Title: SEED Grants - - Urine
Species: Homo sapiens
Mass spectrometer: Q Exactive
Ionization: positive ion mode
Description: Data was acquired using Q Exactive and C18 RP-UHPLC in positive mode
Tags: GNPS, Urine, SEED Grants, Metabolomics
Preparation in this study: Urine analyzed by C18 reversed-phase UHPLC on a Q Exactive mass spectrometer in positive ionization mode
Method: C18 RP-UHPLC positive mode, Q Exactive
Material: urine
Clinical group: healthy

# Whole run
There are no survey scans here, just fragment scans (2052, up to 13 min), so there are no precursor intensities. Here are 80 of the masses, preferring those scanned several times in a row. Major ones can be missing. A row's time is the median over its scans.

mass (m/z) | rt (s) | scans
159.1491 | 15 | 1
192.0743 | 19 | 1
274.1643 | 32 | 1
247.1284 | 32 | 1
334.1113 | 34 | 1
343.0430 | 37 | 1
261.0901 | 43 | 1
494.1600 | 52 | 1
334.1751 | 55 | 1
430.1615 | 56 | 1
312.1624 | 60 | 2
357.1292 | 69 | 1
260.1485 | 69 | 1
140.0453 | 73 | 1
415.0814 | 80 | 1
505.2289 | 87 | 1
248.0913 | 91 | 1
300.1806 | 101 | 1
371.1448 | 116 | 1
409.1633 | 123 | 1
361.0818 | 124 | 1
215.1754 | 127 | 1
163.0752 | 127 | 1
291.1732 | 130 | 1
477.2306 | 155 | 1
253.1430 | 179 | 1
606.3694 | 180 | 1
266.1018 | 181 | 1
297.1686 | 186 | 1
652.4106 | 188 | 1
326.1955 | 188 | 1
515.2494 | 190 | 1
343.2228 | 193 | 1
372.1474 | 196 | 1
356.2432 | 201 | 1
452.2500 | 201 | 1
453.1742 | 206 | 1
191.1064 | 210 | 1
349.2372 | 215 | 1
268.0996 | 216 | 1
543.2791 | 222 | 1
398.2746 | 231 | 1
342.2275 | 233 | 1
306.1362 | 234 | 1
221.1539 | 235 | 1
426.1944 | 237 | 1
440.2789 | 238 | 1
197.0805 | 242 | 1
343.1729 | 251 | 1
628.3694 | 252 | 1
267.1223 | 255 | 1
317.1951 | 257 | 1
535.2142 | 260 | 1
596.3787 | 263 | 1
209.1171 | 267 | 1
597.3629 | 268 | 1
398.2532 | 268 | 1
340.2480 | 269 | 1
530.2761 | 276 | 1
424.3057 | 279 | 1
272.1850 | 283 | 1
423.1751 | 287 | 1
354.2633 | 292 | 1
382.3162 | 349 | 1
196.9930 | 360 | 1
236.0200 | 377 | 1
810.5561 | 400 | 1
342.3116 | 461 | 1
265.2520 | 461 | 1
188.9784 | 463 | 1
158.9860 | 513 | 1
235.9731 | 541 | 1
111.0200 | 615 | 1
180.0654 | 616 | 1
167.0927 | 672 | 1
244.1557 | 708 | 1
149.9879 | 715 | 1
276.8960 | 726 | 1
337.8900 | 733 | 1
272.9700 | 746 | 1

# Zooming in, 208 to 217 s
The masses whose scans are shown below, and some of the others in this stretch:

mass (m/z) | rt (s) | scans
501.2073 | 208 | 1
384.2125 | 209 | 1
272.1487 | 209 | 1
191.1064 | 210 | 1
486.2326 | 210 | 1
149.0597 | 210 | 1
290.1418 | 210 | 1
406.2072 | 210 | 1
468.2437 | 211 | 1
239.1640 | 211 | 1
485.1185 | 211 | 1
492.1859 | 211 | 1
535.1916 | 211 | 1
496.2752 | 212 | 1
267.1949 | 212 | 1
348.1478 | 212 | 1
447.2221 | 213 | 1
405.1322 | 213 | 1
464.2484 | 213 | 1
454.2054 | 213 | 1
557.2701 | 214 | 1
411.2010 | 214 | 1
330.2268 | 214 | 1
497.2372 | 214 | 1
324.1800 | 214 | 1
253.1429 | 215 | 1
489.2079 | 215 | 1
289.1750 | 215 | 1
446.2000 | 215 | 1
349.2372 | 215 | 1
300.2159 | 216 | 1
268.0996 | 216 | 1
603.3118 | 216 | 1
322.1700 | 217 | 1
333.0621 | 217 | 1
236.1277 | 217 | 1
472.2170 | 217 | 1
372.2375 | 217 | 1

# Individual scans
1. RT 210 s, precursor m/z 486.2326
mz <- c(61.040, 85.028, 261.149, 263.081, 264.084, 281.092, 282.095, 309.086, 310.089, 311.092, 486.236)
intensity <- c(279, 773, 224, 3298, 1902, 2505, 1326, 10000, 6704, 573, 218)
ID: Ion formula probably C23H36NO10+. This scan alone may not settle the call.

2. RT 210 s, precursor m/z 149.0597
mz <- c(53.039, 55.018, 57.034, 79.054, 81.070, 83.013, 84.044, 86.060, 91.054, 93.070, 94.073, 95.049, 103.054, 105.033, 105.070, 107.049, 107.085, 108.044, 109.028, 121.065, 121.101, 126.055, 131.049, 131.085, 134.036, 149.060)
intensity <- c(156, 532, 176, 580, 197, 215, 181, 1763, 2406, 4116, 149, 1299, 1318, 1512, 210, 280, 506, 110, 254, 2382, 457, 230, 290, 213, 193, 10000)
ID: Ion formula C9H9O2+; adduct and structure open. Estimated probability 0.99.
Peak formulas, by exact mass:
  55.018 = C3H3O+ (C6H6O lost)
  57.034 = C3H5O+ (C6H4O lost)
  79.054 = C6H7+ (C3H2O2 lost)
  83.013 = C4H3O2+ (C5H6 lost)
  91.054 = C7H7+ (C2H2O2 lost)
  93.070 = C7H9+ (C2O2 lost)
  95.049 = C6H7O+ (C3H2O lost)
  103.054 = C8H7+ (CH2O2 lost)
  105.033 = C7H5O+ (C2H4O lost)
  105.070 = C8H9+ (CO2 lost)
  107.049 = C7H7O+ (C2H2O lost)
  109.028 = C6H5O2+ (C3H4 lost)
  121.065 = C8H9O+ (CO lost)
  131.049 = C9H7O+ (H2O lost)
  149.060 = precursor

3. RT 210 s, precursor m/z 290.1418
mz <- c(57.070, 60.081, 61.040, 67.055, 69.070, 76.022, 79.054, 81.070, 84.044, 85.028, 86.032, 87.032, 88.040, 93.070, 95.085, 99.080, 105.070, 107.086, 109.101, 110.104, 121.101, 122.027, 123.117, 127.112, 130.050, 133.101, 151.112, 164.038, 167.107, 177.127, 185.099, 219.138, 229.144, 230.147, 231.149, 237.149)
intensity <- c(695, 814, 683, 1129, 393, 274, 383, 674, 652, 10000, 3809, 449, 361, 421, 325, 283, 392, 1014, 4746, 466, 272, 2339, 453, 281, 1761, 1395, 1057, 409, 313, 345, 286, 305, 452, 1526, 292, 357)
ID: Ion formula probably C13H24NO4S+. Another ion of the same compound would help confirm this. Estimated probability 0.84.
Peak formulas, by exact mass:
  57.070 = C4H9+
  60.081 = C3H10N+
  67.055 = C5H7+
  81.070 = C6H9+
  84.044 = C4H6NO+
  85.028 = C4H5O2+
  93.070 = C7H9+ (C6H15NO4S lost)
  107.086 = C8H11+ (C5H13NO4S lost)
  109.101 = C8H13+ (C5H11NO4S lost)
  122.027 = C3H8NO2S+ (C10H16O2 lost)
  123.117 = C9H15+ (C4H9NO4S lost)
  130.050 = C5H8NO3+ (C8H16OS lost)
  133.101 = C10H13+
  151.112 = C10H15O+ (C3H9NO3S lost)
  164.038 = C5H10NO3S+ (C8H14O lost)
  229.144 = C12H21O4+ (CH3NS lost)

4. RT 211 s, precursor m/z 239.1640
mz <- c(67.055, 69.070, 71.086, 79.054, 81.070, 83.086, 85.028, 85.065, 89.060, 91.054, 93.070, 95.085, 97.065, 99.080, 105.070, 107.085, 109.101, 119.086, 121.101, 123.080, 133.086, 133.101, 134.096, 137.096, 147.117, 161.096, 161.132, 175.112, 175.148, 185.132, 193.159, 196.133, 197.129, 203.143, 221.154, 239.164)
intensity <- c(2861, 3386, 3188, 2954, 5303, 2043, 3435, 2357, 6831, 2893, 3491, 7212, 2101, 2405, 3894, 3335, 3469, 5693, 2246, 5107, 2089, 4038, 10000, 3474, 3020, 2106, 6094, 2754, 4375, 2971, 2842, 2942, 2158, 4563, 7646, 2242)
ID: Ion formula C14H23O3+; adduct and structure open. Estimated probability 1.00.
Peak formulas, by exact mass:
  67.055 = C5H7+ (C9H16O3 lost)
  69.070 = C5H9+ (C9H14O3 lost)
  71.086 = C5H11+ (C9H12O3 lost)
  79.054 = C6H7+ (C8H16O3 lost)
  81.070 = C6H9+ (C8H14O3 lost)
  83.086 = C6H11+ (C8H12O3 lost)
  85.028 = C4H5O2+ (C10H18O lost)
  85.065 = C5H9O+ (C9H14O2 lost)
  91.054 = C7H7+ (C7H16O3 lost)
  93.070 = C7H9+ (C7H14O3 lost)
  95.085 = C7H11+ (C7H12O3 lost)
  97.065 = C6H9O+ (C8H14O2 lost)
  99.080 = C6H11O+ (C8H12O2 lost)
  105.070 = C8H9+ (C6H14O3 lost)
  107.085 = C8H11+ (C6H12O3 lost)
  109.101 = C8H13+ (C6H10O3 lost)
  119.086 = C9H11+ (C5H12O3 lost)
  121.101 = C9H13+ (C5H10O3 lost)
  123.080 = C8H11O+ (C6H12O2 lost)
  133.101 = C10H13+ (C4H10O3 lost)
  137.096 = C9H13O+ (C5H10O2 lost)
  147.117 = C11H15+ (C3H8O3 lost)
  161.096 = C11H13O+
  161.132 = C12H17+ (C2H6O3 lost)
  175.112 = C12H15O+
  175.148 = C13H19+ (CH2O2 + H2O lost)
  185.132 = C14H17+ (3 H2O lost)
  193.159 = C13H21O+ (CH2O2 lost)
  203.143 = C14H19O+ (2 H2O lost)
  221.154 = C14H21O2+ (H2O lost)
  239.164 = precursor

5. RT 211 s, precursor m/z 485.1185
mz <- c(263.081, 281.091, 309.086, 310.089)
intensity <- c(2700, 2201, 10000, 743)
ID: Ion C23H21N2O10+, likely [M+H]+ of C23H20N2O10; structure open. Estimated probability 0.76.
Peak formulas, by exact mass:
  263.081 = C16H11N2O2+
  281.091 = C16H13N2O3+
  309.086 = C17H13N2O4+ (C6H8O6 lost)
Ranked candidates for C23H20N2O10 [M+H]+:
  O=C(OC1OC(C(=O)O)C(O)C(O)C1O)c1cc2c([nH]c3ccccc32)c(-c2ccc(CO)o2)n1 (in silico), p=13%
  O=C(O)c1cc2c3ccccc3n(C3OC(C(=O)O)C(O)C(O)C3O)c2c(-c2ccc(CO)o2)n1 (in silico), p=3%
  not listed, p=84%

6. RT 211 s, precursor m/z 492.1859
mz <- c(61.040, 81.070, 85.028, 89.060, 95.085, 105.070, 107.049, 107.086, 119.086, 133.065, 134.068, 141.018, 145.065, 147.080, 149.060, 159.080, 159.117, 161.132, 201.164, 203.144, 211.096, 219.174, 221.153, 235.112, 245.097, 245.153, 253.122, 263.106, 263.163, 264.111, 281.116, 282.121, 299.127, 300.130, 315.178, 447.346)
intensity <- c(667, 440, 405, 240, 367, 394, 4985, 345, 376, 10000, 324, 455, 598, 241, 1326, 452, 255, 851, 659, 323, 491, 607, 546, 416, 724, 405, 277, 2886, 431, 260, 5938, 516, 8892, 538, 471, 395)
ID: [M+NH4]+ of C24H26O10; a weak lead is Enterolactone 3''-glucuronide, O=C1OCC(Cc2cccc(OC3OC(C(=O)O)C(O)C(O)C3O)c2)C1Cc1cccc(O)c1 or something close to it. Estimated probability 0.51. Class: Lignan glycosides.
Peak formulas, by exact mass:
  81.070 = C6H9+
  85.028 = C4H5O2+
  107.049 = C7H7O+
  133.065 = C9H9O+
  141.018 = C6H5O4+
  145.065 = C10H9O+
  149.060 = C9H9O2+
  159.080 = C11H11O+
  161.132 = C12H17+
  201.164 = C15H21+
  211.096 = C11H15O4+
  219.174 = C15H23O+
  221.153 = C14H21O2+
  235.112 = C17H15O+
  245.097 = C18H13O+
  245.153 = C16H21O2+
  263.106 = C18H15O2+
  263.163 = C16H23O3+
  281.116 = C18H17O3+
  299.127 = C18H19O4+ (C6H11NO6 lost)
Ranked candidates for C24H26O10 [M+NH4]+:
  Enterolactone 3''-glucuronide, O=C1OCC(Cc2cccc(OC3OC(C(=O)O)C(O)C(O)C3O)c2)C1Cc1cccc(O)c1, p=8%
  Enterolactone 3'-glucuronide, O=C1OCC(Cc2cccc(O)c2)C1Cc1cccc(OC2OC(C(=O)O)C(O)C(O)C2O)c1, p=7%
  not listed, p=85%

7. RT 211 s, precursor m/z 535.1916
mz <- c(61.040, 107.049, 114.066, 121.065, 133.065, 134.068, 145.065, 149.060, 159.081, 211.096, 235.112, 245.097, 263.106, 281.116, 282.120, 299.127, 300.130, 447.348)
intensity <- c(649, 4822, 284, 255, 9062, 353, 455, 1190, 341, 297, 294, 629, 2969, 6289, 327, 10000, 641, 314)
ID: Tentatively N-phenylacetyl-methionine, CSCCC(NC(=O)Cc1ccccc1)C(=O)O (C13H17NO3S, [2M+H]+). Another ion of the same compound would help confirm this. Estimated probability 0.63.
Peak formulas, by exact mass:
  107.049 = C7H7O+
  133.065 = C9H9O+
  145.065 = C10H9O+
  149.060 = C9H9O2+
  245.097 = C18H13O+

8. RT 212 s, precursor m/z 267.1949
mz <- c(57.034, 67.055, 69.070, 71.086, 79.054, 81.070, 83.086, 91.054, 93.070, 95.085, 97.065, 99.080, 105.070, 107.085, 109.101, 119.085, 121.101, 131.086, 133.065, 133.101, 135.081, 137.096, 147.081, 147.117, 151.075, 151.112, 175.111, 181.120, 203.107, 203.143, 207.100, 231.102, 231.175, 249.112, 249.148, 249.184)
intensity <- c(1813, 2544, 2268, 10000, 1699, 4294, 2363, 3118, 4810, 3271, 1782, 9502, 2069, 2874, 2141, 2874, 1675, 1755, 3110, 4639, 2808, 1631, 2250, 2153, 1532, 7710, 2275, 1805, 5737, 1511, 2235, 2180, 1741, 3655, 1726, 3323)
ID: Ion formula C16H27O3+; adduct and structure open. Estimated probability 0.99.
Peak formulas, by exact mass:
  57.034 = C3H5O+
  67.055 = C5H7+
  69.070 = C5H9+ (C11H18O3 lost)
  71.086 = C5H11+ (C11H16O3 lost)
  79.054 = C6H7+ (C10H20O3 lost)
  81.070 = C6H9+ (C10H18O3 lost)
  83.086 = C6H11+ (C10H16O3 lost)
  91.054 = C7H7+ (C9H20O3 lost)
  93.070 = C7H9+ (C9H18O3 lost)
  95.085 = C7H11+ (C9H16O3 lost)
  97.065 = C6H9O+ (C10H18O2 lost)
  99.080 = C6H11O+ (C10H16O2 lost)
  105.070 = C8H9+ (C8H18O3 lost)
  107.085 = C8H11+ (C8H16O3 lost)
  109.101 = C8H13+ (C8H14O3 lost)
  119.085 = C9H11+ (C7H16O3 lost)
  121.101 = C9H13+ (C7H14O3 lost)
  131.086 = C10H11+
  133.065 = C9H9O+
  133.101 = C10H13+ (C6H14O3 lost)
  135.081 = C9H11O+ (C7H16O2 lost)
  137.096 = C9H13O+ (C7H14O2 lost)
  147.117 = C11H15+ (C5H12O3 lost)
  151.075 = C9H11O2+ (C7H16O lost)
  151.112 = C10H15O+ (C6H12O2 lost)
  203.143 = C14H19O+
  231.175 = C16H23O+ (2 H2O lost)
  249.184 = C16H25O2+ (H2O lost)

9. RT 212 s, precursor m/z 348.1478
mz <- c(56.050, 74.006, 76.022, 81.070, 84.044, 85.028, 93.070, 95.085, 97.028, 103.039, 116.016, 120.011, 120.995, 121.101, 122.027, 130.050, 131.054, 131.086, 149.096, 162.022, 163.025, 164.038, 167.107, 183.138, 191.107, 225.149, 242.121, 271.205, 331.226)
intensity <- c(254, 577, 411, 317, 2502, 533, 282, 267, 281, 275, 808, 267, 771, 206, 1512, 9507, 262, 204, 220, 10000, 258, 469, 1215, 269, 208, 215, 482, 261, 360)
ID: By mass alone: 130.050 C5H8NO3+, 85.028 C4H5O2+, 84.044 C4H6NO+. Tentative formulas, best first: C15H26NO6S+, score 0.41. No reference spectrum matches.

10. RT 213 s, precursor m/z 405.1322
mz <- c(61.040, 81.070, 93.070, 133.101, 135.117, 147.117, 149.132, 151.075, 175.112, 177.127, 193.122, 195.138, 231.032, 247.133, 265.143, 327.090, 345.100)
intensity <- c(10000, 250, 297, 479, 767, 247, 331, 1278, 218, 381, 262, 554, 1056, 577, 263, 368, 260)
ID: Tentative formulas, best first: C16H25N2O8S+, score 0.60. If right, neutral C16H24N2O8S, [M+H]+. If C16H25N2O8S+: fragments: 247.133 C15H19O3+, 231.032 C9H11O5S+, 195.138 C12H19O2+, 151.075 C9H11O2+, 135.117 C10H15+, 133.101 C10H13+. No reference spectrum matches.

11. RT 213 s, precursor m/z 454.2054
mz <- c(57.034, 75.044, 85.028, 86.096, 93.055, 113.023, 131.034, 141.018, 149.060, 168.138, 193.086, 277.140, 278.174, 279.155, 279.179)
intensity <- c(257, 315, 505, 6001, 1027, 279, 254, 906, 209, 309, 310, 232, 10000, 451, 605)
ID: Ion C22H32NO9+, likely [M+H]+ of C22H31NO9; structure open. Estimated probability 0.96.
Peak formulas, by exact mass:
  85.028 = C4H5O2+
  86.096 = C5H12N+
  93.055 = C3H9O3+
  141.018 = C6H5O4+
  278.174 = C16H24NO3+ (C6H8O6 lost)
Ranked candidates for C22H31NO9 [M+H]+:
  O=C(O)C1OC(Oc2cc(CCCCC(=O)N3CCCCC3)ccc2O)C(O)C(O)C1O (in silico), p=12%
  O=C(O)C1OC(Oc2ccc(CCCCC(=O)N3CCCCC3)cc2O)C(O)C(O)C1O (in silico), p=10%
  not listed, p=78%

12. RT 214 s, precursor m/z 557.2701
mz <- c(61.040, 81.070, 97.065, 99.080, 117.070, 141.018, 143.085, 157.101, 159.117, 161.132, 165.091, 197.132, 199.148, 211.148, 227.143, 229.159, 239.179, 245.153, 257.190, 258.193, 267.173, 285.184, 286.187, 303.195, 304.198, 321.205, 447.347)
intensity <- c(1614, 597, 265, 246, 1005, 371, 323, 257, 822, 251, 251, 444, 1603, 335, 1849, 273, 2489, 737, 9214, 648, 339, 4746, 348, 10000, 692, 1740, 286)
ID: By mass alone: 159.117 C12H15+, 117.070 C9H9+, 81.070 C6H9+. Tentative formulas, best first: C26H41N2O11+, score 0.35. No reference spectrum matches.

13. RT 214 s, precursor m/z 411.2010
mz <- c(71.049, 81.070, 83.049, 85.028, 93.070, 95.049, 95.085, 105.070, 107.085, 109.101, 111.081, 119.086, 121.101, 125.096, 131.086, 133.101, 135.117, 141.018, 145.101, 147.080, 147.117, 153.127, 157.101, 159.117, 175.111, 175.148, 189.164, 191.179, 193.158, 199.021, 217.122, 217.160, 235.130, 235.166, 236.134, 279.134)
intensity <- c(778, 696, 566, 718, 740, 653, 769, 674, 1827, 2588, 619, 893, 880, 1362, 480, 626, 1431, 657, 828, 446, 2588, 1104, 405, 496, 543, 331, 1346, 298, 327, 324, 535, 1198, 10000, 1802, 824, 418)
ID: Ion formula probably C21H31O8+.

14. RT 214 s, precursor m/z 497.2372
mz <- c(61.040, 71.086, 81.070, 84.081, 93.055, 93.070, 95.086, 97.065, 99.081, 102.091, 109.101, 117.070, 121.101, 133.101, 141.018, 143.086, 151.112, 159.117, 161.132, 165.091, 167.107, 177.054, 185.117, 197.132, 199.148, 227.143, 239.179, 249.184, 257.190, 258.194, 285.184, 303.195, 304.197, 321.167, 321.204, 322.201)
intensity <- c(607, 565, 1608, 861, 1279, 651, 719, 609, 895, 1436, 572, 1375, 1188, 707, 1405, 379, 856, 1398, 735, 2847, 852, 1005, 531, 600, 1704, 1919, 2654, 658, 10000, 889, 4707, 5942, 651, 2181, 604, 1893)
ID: Ion C25H37O10+, likely [M+H]+ of C25H36O10; structure open. Estimated probability 0.80.
Peak formulas, by exact mass:
  71.086 = C5H11+
  81.070 = C6H9+
  93.055 = C3H9O3+
  93.070 = C7H9+
  95.086 = C7H11+
  97.065 = C6H9O+
  99.081 = C6H11O+
  109.101 = C8H13+
  117.070 = C9H9+
  121.101 = C9H13+
  133.101 = C10H13+
  141.018 = C6H5O4+
  151.112 = C10H15O+
  159.117 = C12H15+
  161.132 = C12H17+
  165.091 = C10H13O2+
  167.107 = C10H15O2+
  177.054 = C10H9O3+
  185.117 = C10H17O3+
  197.132 = C15H17+
  199.148 = C15H19+
  227.143 = C16H19O+
  239.179 = C18H23+
  249.184 = C16H25O2+
  257.190 = C18H25O+
  285.184 = C19H25O2+
  303.195 = C19H27O3+ (C6H10O7 lost)

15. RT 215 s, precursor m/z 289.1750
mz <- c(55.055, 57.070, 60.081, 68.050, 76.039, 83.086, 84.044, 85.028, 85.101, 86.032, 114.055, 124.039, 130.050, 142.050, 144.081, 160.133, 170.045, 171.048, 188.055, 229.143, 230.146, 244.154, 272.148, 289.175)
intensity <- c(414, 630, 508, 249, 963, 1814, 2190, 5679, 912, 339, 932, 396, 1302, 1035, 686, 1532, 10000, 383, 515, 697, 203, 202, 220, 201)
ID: Ion formula probably C13H25N2O5+. Another ion of the same compound would help confirm this. Estimated probability 0.79.
Peak formulas, by exact mass:
  55.055 = C4H7+
  57.070 = C4H9+
  60.081 = C3H10N+
  76.039 = C2H6NO2+
  83.086 = C6H11+
  84.044 = C4H6NO+
  85.028 = C4H5O2+
  85.101 = C6H13+
  114.055 = C5H8NO2+ (C8H17NO3 lost)
  130.050 = C5H8NO3+ (C8H17NO2 lost)
  142.050 = C6H8NO3+ (C7H17NO2 lost)
  144.081 = C10H10N+
  160.133 = C8H18NO2+ (C5H7NO3 lost)
  188.055 = C7H10NO5+ (C6H15N lost)
  229.143 = C12H21O4+ (CH4N2O lost)
  289.175 = precursor

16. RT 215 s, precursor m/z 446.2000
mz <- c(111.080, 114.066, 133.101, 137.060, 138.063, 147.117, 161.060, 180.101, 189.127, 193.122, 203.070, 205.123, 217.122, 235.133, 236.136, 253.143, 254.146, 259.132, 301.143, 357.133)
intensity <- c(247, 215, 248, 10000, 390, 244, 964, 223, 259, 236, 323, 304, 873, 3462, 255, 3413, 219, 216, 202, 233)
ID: Ion C20H32NO10+, likely [M+NH4]+ of C20H28O10; structure open. Estimated probability 0.98.
Peak formulas, by exact mass:
  137.060 = C8H9O2+
  161.060 = C10H9O2+
  217.122 = C14H17O2+
  235.133 = C14H19O3+
  253.143 = C14H21O4+ (C6H11NO6 lost)

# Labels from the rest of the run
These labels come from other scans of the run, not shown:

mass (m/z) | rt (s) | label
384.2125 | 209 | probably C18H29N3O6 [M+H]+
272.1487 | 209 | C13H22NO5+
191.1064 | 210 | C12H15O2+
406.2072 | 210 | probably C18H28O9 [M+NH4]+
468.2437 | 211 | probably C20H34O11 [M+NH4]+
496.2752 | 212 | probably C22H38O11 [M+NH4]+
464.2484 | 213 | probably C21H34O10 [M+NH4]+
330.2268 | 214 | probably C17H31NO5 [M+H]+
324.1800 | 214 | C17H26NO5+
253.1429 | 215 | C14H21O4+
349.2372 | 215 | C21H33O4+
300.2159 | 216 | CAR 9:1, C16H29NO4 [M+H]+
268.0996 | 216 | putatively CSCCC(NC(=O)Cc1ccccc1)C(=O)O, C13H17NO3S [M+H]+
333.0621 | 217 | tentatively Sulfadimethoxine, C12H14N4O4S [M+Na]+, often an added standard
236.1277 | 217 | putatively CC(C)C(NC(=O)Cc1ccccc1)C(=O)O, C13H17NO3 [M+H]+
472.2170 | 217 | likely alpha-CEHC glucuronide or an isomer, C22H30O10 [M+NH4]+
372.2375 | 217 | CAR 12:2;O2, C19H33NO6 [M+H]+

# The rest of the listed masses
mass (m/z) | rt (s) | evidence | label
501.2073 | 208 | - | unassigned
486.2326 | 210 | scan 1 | tentatively C23H36NO10+
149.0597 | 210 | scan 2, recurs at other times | C9H9O2+ (perhaps background, or a peak's tail)
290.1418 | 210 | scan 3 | tentatively C13H24NO4S+
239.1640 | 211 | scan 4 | C14H23O3+
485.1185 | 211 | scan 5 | probably C23H20N2O10 [M+H]+
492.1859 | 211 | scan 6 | tentatively Enterolactone 3''-glucuronide or an isomer, C24H26O10 [M+NH4]+
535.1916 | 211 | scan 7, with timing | tentatively N-phenylacetyl-methionine, C13H17NO3S [2M+H]+, though it may just be [M+K]+ of the molecule that gives 497.2372 (C25H36O10)
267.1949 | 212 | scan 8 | C16H27O3+
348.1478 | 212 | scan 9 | unassigned
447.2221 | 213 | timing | probably [M+H]+ of the molecule that gives 464.2484 (C21H34O10)
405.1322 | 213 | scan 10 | unassigned
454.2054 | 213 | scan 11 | probably C22H31NO9 [M+H]+
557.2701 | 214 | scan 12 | unassigned
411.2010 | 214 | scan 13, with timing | probably [M+H-2H2O]+ of the molecule that gives 464.2484 (C21H34O10)
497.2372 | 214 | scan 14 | probably C25H36O10 [M+H]+
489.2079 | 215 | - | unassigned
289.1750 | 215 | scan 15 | tentatively C13H25N2O5+
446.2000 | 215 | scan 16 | probably C20H28O10 [M+NH4]+
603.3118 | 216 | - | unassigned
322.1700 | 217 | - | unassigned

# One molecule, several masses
- At 213 s, 3 masses probably come from one molecule, C21H34O10: 464.2484 [M+NH4]+, 447.2221 [M+H]+ and 411.2010 [M+H-2H2O]+.